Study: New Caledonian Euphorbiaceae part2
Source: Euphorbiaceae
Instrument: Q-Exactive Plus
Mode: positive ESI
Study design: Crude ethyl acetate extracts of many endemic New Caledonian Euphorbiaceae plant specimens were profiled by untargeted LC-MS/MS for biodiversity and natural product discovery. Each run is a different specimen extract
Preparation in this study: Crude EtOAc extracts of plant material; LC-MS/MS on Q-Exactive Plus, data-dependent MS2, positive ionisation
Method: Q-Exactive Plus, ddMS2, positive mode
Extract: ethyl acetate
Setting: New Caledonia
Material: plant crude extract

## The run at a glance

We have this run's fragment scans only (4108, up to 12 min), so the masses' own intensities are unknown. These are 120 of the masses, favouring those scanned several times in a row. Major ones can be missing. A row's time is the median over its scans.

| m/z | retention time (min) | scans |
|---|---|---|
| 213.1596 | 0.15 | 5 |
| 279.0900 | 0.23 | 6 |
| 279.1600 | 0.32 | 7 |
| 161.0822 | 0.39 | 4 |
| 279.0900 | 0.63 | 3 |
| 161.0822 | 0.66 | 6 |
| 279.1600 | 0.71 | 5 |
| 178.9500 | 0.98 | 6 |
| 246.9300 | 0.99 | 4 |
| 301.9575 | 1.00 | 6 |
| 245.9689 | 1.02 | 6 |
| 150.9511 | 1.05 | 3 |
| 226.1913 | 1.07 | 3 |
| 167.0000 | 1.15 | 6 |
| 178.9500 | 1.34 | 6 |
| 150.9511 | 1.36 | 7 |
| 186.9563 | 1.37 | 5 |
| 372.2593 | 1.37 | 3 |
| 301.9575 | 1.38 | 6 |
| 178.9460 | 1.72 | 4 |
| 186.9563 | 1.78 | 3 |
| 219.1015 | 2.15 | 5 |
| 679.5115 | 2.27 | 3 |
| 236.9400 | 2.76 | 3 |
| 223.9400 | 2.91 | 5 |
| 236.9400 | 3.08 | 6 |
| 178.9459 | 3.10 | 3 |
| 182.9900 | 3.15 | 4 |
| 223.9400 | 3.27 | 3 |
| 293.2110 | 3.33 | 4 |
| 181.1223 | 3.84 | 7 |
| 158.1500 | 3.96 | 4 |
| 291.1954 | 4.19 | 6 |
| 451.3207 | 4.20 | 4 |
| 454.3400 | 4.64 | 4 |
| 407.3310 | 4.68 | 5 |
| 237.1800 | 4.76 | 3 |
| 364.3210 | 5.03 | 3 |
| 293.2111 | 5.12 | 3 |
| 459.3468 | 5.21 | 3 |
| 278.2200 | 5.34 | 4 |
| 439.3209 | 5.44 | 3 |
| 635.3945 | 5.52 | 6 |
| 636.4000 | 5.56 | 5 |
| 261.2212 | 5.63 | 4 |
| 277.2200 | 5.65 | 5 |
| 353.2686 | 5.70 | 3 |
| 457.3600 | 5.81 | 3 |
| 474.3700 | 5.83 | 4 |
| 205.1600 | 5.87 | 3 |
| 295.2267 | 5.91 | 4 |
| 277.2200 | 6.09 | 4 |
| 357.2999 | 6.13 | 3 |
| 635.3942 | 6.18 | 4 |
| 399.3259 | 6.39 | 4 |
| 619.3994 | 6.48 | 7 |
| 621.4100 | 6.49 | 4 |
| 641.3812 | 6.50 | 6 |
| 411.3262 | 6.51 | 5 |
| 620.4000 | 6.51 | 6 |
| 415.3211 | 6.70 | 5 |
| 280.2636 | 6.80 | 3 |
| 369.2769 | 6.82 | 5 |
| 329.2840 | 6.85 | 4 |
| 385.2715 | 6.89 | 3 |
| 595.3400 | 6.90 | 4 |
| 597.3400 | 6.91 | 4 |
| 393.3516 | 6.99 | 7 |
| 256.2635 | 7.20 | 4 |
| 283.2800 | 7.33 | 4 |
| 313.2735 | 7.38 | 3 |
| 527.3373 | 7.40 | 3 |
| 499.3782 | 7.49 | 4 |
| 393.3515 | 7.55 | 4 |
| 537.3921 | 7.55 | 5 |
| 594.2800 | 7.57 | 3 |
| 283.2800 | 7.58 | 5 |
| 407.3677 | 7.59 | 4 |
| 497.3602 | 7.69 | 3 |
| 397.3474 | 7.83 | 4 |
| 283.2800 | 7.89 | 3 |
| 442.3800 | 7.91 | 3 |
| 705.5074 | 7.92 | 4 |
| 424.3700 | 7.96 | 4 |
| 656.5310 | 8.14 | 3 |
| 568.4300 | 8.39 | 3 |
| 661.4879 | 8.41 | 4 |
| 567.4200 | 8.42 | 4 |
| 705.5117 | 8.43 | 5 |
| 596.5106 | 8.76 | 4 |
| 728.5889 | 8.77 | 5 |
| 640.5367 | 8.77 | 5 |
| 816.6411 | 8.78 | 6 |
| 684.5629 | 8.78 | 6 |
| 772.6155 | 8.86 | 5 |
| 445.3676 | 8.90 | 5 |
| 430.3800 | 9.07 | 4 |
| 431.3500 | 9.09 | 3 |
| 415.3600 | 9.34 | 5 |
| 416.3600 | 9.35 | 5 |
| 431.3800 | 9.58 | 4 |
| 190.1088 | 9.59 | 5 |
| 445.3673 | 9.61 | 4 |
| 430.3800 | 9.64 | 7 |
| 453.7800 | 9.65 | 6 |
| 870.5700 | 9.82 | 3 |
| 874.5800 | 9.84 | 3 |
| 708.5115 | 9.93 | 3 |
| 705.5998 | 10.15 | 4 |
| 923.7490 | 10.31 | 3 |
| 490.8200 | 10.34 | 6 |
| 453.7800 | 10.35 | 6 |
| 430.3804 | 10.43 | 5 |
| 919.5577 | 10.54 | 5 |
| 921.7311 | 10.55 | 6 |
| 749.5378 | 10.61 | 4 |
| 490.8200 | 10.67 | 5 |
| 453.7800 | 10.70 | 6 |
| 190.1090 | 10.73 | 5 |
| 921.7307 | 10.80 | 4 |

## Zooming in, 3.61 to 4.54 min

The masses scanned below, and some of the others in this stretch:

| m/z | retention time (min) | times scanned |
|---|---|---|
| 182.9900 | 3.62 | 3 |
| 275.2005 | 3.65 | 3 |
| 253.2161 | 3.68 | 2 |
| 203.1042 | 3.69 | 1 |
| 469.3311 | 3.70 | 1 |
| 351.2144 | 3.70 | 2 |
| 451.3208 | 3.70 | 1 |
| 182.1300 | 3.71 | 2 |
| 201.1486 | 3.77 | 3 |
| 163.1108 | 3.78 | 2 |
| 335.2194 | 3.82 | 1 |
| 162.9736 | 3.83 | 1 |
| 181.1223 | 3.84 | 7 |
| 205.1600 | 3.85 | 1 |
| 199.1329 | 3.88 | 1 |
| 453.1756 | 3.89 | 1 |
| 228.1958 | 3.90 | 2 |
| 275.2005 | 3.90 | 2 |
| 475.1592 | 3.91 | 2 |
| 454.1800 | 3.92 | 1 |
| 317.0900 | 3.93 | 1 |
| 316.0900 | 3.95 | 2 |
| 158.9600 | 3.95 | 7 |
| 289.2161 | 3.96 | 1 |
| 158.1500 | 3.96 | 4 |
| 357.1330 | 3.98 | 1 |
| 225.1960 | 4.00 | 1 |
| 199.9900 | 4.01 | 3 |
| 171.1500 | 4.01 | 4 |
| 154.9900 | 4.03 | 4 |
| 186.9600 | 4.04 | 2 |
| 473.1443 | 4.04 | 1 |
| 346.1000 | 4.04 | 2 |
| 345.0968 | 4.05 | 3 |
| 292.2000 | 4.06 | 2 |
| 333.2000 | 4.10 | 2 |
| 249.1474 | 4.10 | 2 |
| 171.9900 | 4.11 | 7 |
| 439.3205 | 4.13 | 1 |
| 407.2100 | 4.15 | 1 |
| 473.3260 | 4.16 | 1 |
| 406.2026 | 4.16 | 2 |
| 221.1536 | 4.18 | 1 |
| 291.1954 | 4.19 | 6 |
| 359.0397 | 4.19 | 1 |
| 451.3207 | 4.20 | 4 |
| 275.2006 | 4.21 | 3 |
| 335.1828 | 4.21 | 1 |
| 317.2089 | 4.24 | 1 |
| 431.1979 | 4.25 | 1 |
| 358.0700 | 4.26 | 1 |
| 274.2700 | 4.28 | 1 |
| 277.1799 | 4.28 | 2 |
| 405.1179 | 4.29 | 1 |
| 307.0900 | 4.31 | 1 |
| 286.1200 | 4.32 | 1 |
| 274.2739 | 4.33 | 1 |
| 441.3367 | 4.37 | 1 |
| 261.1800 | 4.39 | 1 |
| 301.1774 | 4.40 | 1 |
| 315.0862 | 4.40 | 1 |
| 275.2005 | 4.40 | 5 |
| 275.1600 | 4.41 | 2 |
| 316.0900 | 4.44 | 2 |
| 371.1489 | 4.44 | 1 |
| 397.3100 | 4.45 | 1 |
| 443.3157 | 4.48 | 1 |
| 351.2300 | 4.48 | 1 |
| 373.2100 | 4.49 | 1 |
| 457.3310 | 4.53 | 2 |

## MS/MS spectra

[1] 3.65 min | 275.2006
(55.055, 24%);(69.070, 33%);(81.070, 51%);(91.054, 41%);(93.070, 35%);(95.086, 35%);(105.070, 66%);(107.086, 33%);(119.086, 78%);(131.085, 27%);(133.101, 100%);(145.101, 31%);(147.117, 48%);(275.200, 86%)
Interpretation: FA 18:4;O, C18H28O3, [M+H-H2O]+ (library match). Only the carbons, unsaturation and extra oxygens of the chain are known.
Peak assignments:
  55.055: C4H7+
  69.070: C5H9+
  81.070: C6H9+
  91.054: C7H7+
  93.070: C7H9+
  95.086: C7H11+
  105.070: C8H9+
  107.086: C8H11+
  119.086: C9H11+
  131.085: C10H11+
  145.101: C11H13+
  147.117: C11H15+
  275.200: precursor

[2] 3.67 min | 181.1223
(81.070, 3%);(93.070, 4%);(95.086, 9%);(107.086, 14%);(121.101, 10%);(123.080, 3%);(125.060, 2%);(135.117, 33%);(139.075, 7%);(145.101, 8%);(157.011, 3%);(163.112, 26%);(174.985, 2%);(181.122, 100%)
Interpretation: Dihydroactinidiolide, C11H16O2, [M+H]+, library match (level 2). SMILES C1CC(C)(C)C2=CC(=O)OC2(C)C1.
Peak assignments:
  81.070: C6H9+
  93.070: C7H9+ (C4H8O2 lost)
  95.086: C7H11+ (C4H6O2 lost)
  107.086: C8H11+ (C3H6O2 lost)
  123.080: C8H11O+ (C3H6O lost)
  125.060: C7H9O2+ (C4H8 lost)
  139.075: C8H11O2+ (C3H6 lost)
  145.101: C11H13+ (2 H2O lost)
  163.112: C11H15O+ (H2O lost)
  181.122: precursor

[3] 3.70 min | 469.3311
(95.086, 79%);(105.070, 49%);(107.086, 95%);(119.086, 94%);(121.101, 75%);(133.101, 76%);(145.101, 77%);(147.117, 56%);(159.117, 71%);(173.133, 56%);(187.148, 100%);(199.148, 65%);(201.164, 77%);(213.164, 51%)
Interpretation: C30H44O4, [M+H]+: CC1(C(=O)O)CCC2(C)CCC3(C)C(=C2C1)CC(=O)C1C2(C)CCC(=O)C(C)(C)C2CCC13C or an isomer (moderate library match).
Peak assignments:
  95.086: C7H11+
  105.070: C8H9+
  107.086: C8H11+
  119.086: C9H11+
  145.101: C11H13+
  147.117: C11H15+
  159.117: C12H15+
  173.133: C13H17+
  187.148: C14H19+
  199.148: C15H19+

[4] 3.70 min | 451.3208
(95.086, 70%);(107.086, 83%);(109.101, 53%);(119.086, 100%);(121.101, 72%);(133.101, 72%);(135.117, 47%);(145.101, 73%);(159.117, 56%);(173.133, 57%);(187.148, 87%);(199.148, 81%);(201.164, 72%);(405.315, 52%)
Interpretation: Appears at about the same time as scan 3, and together they fit one molecule, C30H44O4, as [M+H]+ there and [M+H-H2O]+ here. Going by this scan only: Fragments with one fitting formula: 173.133 C13H17+, 159.117 C12H15+, 145.101 C11H13+, 119.086 C9H11+, 109.101 C8H13+, 107.086 C8H11+, 95.086 C7H11+. No confident formula. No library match.

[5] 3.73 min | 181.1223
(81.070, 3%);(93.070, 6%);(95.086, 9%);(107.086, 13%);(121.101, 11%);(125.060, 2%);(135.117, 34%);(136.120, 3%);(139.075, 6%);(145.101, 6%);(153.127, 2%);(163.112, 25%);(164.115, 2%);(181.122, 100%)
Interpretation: Putatively Dihydroactinidiolide (C11H16O2, [M+H]+): CC1(C)CCCC2(C)OC(=O)C=C12. (Benzofurans).
Peak assignments:
  81.070: C6H9+
  93.070: C7H9+ (C4H8O2 lost)
  95.086: C7H11+ (C4H6O2 lost)
  107.086: C8H11+ (C3H6O2 lost)
  125.060: C7H9O2+ (C4H8 lost)
  139.075: C8H11O2+ (C3H6 lost)
  145.101: C11H13+ (2 H2O lost)
  153.127: C10H17O+ (CO lost)
  163.112: C11H15O+ (H2O lost)
  181.122: precursor

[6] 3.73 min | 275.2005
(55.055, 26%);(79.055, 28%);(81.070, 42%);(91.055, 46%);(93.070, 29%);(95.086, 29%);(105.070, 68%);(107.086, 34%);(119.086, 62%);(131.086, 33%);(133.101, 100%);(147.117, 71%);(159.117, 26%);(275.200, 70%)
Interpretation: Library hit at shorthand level: FA 18:4;O | C18H28O3 | [M+H-H2O]+.
Peak assignments:
  55.055: C4H7+
  79.055: C6H7+
  81.070: C6H9+
  91.055: C7H7+
  93.070: C7H9+
  95.086: C7H11+
  105.070: C8H9+
  107.086: C8H11+
  119.086: C9H11+
  131.086: C10H11+
  147.117: C11H15+
  159.117: C12H15+
  275.200: precursor

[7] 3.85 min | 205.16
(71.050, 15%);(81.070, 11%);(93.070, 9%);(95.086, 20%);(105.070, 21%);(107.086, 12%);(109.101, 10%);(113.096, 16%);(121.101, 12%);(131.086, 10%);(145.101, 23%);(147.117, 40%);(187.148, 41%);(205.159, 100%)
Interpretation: Fragments with one fitting formula: 147.117 C11H15+, 145.101 C11H13+, 131.086 C10H11+, 113.096 C7H13O+, 109.101 C8H13+, 107.086 C8H11+, 105.070 C8H9+, 95.086 C7H11+, 93.070 C7H9+, 81.070 C6H9+, 71.050 C4H7O+. No confident formula. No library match.

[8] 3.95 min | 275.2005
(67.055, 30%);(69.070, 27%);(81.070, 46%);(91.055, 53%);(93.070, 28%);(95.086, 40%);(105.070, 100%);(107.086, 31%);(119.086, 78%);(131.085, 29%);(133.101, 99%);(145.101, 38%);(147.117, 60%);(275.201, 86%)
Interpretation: FA 18:4;O, C18H28O3, [M+H-H2O]+ (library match). Compound class: fatty acid.
Peak assignments:
  67.055: C5H7+
  69.070: C5H9+
  81.070: C6H9+
  91.055: C7H7+
  93.070: C7H9+
  95.086: C7H11+
  105.070: C8H9+
  107.086: C8H11+
  119.086: C9H11+
  131.085: C10H11+
  145.101: C11H13+
  147.117: C11H15+
  275.201: precursor

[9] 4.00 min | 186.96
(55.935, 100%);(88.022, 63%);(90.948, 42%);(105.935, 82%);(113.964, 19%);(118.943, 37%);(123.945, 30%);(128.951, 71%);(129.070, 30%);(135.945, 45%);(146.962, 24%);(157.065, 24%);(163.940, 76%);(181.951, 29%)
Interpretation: Likely inorganic or metal-containing ion. Estimated probability 0.80.

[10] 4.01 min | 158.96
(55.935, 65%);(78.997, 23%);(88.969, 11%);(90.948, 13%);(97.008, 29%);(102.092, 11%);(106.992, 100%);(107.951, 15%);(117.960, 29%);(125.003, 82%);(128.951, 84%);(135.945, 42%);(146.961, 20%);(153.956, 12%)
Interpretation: Likely inorganic or metal-containing ion. Estimated probability 0.80.

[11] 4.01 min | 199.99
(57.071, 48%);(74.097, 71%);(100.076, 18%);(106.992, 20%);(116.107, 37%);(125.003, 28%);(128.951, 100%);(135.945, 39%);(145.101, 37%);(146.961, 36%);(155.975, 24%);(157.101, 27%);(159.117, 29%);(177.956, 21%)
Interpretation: Reads as iron adduct ion (FeC4H13O3Cl+). Estimated probability 0.94.

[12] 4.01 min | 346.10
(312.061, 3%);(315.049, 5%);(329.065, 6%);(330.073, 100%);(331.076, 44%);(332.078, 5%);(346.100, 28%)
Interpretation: Likely Pachypodol, COc1cc(O)c2c(=O)c(OC)c(-c3ccc(O)c(OC)c3)oc2c1 or a close isomer (C18H16O7, [M+H]+). Estimated probability 0.81. Likely class: Flavonoids. The selected precursor is its M+1 isotope peak.

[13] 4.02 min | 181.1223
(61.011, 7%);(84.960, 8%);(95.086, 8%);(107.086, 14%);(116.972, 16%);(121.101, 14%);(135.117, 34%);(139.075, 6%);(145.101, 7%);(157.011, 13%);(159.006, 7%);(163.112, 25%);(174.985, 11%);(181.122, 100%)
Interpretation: Fragments with one fitting formula: 163.112 C11H15O+, 107.086 C8H11+, 95.086 C7H11+. No confident formula. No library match.

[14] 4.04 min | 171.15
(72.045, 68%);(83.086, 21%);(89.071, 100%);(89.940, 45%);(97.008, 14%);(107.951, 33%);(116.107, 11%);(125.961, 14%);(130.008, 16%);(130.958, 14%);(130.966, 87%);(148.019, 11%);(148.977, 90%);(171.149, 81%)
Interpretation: Fragments with one fitting formula: 116.107 C6H14NO+, 89.071 C3H9N2O+, 83.086 C6H11+, 72.045 C3H6NO+. No confident formula. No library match.

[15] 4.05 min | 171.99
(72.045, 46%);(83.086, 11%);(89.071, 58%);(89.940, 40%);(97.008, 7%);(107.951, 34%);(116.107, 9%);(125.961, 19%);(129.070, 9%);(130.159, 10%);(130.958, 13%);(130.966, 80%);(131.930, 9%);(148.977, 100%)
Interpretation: Likely inorganic or metal-containing ion. Estimated probability 0.80.

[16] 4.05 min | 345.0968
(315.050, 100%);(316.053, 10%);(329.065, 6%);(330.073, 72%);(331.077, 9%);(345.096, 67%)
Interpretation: Level 2: Ayanin | C18H16O7 | [M+H]+ | c1(O)cc(-c2oc3cc(OC)cc(O)c3c(=O)c2OC)ccc1OC The isomer Penduletin (COc1cc2oc(-c3ccc(O)cc3)c(OC)c(=O)c2c(O)c1OC) fits about as well.
Peak assignments:
  315.050: C16H11O7+ (C2H6 lost)
  329.065: C17H13O7+ (CH4 lost)
  330.073: C17H14O7+•
  345.096: precursor

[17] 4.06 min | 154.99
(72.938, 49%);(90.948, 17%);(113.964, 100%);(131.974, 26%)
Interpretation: Likely inorganic or metal-containing ion. Estimated probability 0.80.

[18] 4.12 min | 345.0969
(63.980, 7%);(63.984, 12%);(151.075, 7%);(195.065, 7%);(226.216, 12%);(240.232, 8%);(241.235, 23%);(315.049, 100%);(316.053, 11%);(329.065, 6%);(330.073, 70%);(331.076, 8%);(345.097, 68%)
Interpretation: No confident formula. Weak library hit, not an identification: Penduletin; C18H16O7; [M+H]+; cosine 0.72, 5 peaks.

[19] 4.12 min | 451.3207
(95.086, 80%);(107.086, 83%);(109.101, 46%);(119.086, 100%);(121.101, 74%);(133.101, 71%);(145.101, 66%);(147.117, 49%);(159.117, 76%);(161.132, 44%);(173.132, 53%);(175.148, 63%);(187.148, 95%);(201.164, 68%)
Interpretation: Level 3: C30H42O3 | [M+H]+ | Dysolenticin B or isomer | C12(C)CCC3C(=CCC4C(C)(C)C(=O)CCC34C)C1(C)CCC2C1=CC(C=C(C)C)OC1=O.
Peak assignments:
  107.086: C8H11+
  119.086: C9H11+
  145.101: C11H13+
  147.117: C11H15+
  159.117: C12H15+
  161.132: C12H17+
  173.132: C13H17+
  175.148: C13H19+
  187.148: C14H19+
  201.164: C15H21+

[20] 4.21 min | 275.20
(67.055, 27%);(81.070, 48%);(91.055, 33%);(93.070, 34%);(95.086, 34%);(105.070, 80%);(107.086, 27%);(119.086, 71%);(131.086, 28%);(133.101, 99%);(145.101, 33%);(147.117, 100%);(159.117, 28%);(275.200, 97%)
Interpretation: FA 18:4;O, C18H28O3, [M+H-H2O]+ (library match).
Peak assignments:
  67.055: C5H7+
  81.070: C6H9+
  91.055: C7H7+
  93.070: C7H9+
  95.086: C7H11+
  105.070: C8H9+
  107.086: C8H11+
  119.086: C9H11+
  131.086: C10H11+
  145.101: C11H13+
  147.117: C11H15+
  159.117: C12H15+
  275.200: precursor

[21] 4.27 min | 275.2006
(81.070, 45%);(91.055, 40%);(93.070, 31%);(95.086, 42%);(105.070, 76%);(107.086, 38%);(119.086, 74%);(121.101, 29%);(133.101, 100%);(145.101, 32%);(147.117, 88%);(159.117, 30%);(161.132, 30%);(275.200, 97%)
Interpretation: C18H28O3, seen as [M+H-H2O]+: FA 18:4;O.
Peak assignments:
  81.070: C6H9+
  91.055: C7H7+
  93.070: C7H9+
  95.086: C7H11+
  105.070: C8H9+
  107.086: C8H11+
  119.086: C9H11+
  145.101: C11H13+
  147.117: C11H15+
  159.117: C12H15+
  161.132: C12H17+
  275.200: precursor

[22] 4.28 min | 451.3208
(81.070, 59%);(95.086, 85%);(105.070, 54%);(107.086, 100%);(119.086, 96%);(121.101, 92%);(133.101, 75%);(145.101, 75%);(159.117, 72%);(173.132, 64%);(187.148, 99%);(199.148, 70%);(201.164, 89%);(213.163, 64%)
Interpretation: C30H42O3, [M+H]+: Dysolenticin B or an isomer (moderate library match). CC(C)=CC1C=C(C2CCC3(C)C4=CCC5C(C)(C)C(=O)CCC5(C)C4CCC23C)C(=O)O1.
Peak assignments:
  107.086: C8H11+
  119.086: C9H11+
  145.101: C11H13+
  159.117: C12H15+
  173.132: C13H17+
  187.148: C14H19+
  199.148: C15H19+
  201.164: C15H21+
  213.163: C16H21+

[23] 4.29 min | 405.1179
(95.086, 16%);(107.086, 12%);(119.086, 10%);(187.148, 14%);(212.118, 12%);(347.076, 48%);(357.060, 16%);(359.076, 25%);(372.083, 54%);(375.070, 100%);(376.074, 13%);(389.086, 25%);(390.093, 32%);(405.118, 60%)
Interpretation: Fragments with one fitting formula: 119.086 C9H11+, 107.086 C8H11+, 95.086 C7H11+. No confident formula. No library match.

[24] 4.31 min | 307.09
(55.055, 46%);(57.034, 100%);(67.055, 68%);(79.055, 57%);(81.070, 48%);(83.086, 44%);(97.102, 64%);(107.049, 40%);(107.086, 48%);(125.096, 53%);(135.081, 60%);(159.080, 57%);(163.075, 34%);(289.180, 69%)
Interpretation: Fragments with one fitting formula: 125.096 C8H13O+, 107.086 C8H11+, 107.049 C7H7O+, 97.102 C7H13+, 83.086 C6H11+, 81.070 C6H9+, 79.055 C6H7+. No confident formula. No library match.

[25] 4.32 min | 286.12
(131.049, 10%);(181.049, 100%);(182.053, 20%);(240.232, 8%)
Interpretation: No confident formula. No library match.

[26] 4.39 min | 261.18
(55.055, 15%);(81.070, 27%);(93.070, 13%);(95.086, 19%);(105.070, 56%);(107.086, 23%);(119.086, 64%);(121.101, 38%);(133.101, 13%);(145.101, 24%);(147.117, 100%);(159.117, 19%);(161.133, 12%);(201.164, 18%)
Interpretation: Fragments with one fitting formula: 95.086 C7H11+, 81.070 C6H9+. No confident formula. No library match.

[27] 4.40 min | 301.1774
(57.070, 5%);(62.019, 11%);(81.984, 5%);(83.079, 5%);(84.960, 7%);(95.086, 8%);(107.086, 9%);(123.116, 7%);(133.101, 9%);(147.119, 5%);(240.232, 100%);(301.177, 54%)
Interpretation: Fragments with one fitting formula: 107.086 C8H11+, 95.086 C7H11+, 57.070 C4H9+. No confident formula. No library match.

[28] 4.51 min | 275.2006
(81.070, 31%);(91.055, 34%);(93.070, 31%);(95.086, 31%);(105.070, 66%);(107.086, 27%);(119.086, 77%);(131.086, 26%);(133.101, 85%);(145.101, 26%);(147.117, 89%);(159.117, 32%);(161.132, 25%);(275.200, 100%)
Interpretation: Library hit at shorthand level: FA 18:4;O | C18H28O3 | [M+H-H2O]+. The places of the oxygens and of any double bond are not determined. Belongs to fatty acid.
Peak assignments:
  81.070: C6H9+
  91.055: C7H7+
  93.070: C7H9+
  95.086: C7H11+
  105.070: C8H9+
  107.086: C8H11+
  119.086: C9H11+
  131.086: C10H11+
  145.101: C11H13+
  147.117: C11H15+
  159.117: C12H15+
  161.132: C12H17+
  275.200: precursor

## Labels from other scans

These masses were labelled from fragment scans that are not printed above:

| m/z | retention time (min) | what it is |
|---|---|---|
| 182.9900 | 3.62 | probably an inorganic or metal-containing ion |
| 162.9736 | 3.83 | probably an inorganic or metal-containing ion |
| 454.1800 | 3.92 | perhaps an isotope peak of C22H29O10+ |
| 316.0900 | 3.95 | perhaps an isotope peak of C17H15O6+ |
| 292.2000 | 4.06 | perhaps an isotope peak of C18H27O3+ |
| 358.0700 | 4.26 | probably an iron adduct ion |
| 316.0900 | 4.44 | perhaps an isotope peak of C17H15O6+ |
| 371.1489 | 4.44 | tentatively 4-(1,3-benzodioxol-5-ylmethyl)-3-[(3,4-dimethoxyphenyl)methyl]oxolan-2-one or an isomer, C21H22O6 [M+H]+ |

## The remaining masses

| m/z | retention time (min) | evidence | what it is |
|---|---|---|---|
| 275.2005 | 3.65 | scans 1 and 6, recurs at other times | putatively FA 18:4;O, C18H28O3 [M+H-H2O]+ (perhaps background, or a peak's tail) |
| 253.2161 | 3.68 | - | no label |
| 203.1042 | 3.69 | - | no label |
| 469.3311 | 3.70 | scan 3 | tentatively CC1(C(=O)O)CCC2(C)CCC3(C)C(=C2C1)CC(=O)C1C2(C)CCC(=O)C(C)(C)C2CCC13C or an isomer, C30H44O4 [M+H]+ |
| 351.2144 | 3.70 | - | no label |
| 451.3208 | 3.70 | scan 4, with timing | probably [M+H-H2O]+ of the molecule that gives 469.3311 (C30H44O4) |
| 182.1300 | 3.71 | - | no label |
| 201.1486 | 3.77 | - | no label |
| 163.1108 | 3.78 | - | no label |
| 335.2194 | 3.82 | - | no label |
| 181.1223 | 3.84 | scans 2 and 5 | putatively Dihydroactinidiolide, C11H16O2 [M+H]+ |
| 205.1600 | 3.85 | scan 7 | no label |
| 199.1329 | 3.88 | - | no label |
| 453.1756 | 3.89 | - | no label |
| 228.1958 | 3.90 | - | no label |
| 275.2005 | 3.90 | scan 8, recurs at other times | putatively FA 18:4;O, C18H28O3 [M+H-H2O]+ (perhaps background, or a peak's tail) |
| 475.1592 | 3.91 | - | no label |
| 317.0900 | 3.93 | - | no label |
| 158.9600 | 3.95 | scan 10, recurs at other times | probably an inorganic or metal-containing ion (perhaps background, or a peak's tail) |
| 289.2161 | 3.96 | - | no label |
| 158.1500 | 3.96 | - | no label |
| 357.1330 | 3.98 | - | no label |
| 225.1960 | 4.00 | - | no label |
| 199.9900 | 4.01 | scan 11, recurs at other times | probably an iron adduct ion (perhaps background, or a peak's tail) |
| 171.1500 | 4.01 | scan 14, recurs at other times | no label (perhaps background, or a peak's tail) |
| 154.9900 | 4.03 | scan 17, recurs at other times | probably an inorganic or metal-containing ion (perhaps background, or a peak's tail) |
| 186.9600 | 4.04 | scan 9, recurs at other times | probably an inorganic or metal-containing ion (perhaps background, or a peak's tail) |
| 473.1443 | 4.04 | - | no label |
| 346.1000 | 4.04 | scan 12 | perhaps an isotope peak of C18H17O7+ |
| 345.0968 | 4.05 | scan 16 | putatively Ayanin or an isomer, C18H16O7 [M+H]+ |
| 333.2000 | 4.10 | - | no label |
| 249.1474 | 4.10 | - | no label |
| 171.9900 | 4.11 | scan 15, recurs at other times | probably an inorganic or metal-containing ion (perhaps background, or a peak's tail) |
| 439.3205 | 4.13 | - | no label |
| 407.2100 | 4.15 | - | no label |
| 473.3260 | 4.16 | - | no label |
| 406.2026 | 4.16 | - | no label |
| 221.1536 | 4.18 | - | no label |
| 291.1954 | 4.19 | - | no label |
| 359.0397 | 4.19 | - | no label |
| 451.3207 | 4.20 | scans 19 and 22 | tentatively Dysolenticin B or an isomer, C30H42O3 [M+H]+ |
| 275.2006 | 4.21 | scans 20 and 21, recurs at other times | putatively FA 18:4;O, C18H28O3 [M+H-H2O]+ (perhaps background, or a peak's tail) |
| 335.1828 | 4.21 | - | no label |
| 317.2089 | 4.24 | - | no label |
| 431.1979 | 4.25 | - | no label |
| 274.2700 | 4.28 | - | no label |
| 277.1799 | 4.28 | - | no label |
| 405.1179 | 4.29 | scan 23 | no label |
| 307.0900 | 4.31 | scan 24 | no label |
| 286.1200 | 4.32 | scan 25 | no label |
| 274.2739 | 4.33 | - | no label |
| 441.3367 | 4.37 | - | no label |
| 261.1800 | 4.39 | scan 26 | no label |
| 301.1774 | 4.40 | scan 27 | no label |
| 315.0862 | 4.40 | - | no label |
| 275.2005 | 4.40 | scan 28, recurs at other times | putatively FA 18:4;O, C18H28O3 [M+H-H2O]+ (perhaps background, or a peak's tail) |
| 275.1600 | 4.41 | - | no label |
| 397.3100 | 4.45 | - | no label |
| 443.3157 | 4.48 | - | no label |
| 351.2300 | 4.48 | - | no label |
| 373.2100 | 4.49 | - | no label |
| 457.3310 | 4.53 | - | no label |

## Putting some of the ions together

- At 3.70 min, 2 masses probably come from one molecule, tentatively CC1(C(=O)O)CCC2(C)CCC3(C)C(=C2C1)CC(=O)C1C2(C)CCC(=O)C(C)(C)C2CCC13C or an isomer (C30H44O4): 469.3311 [M+H]+ and 451.3208 [M+H-H2O]+.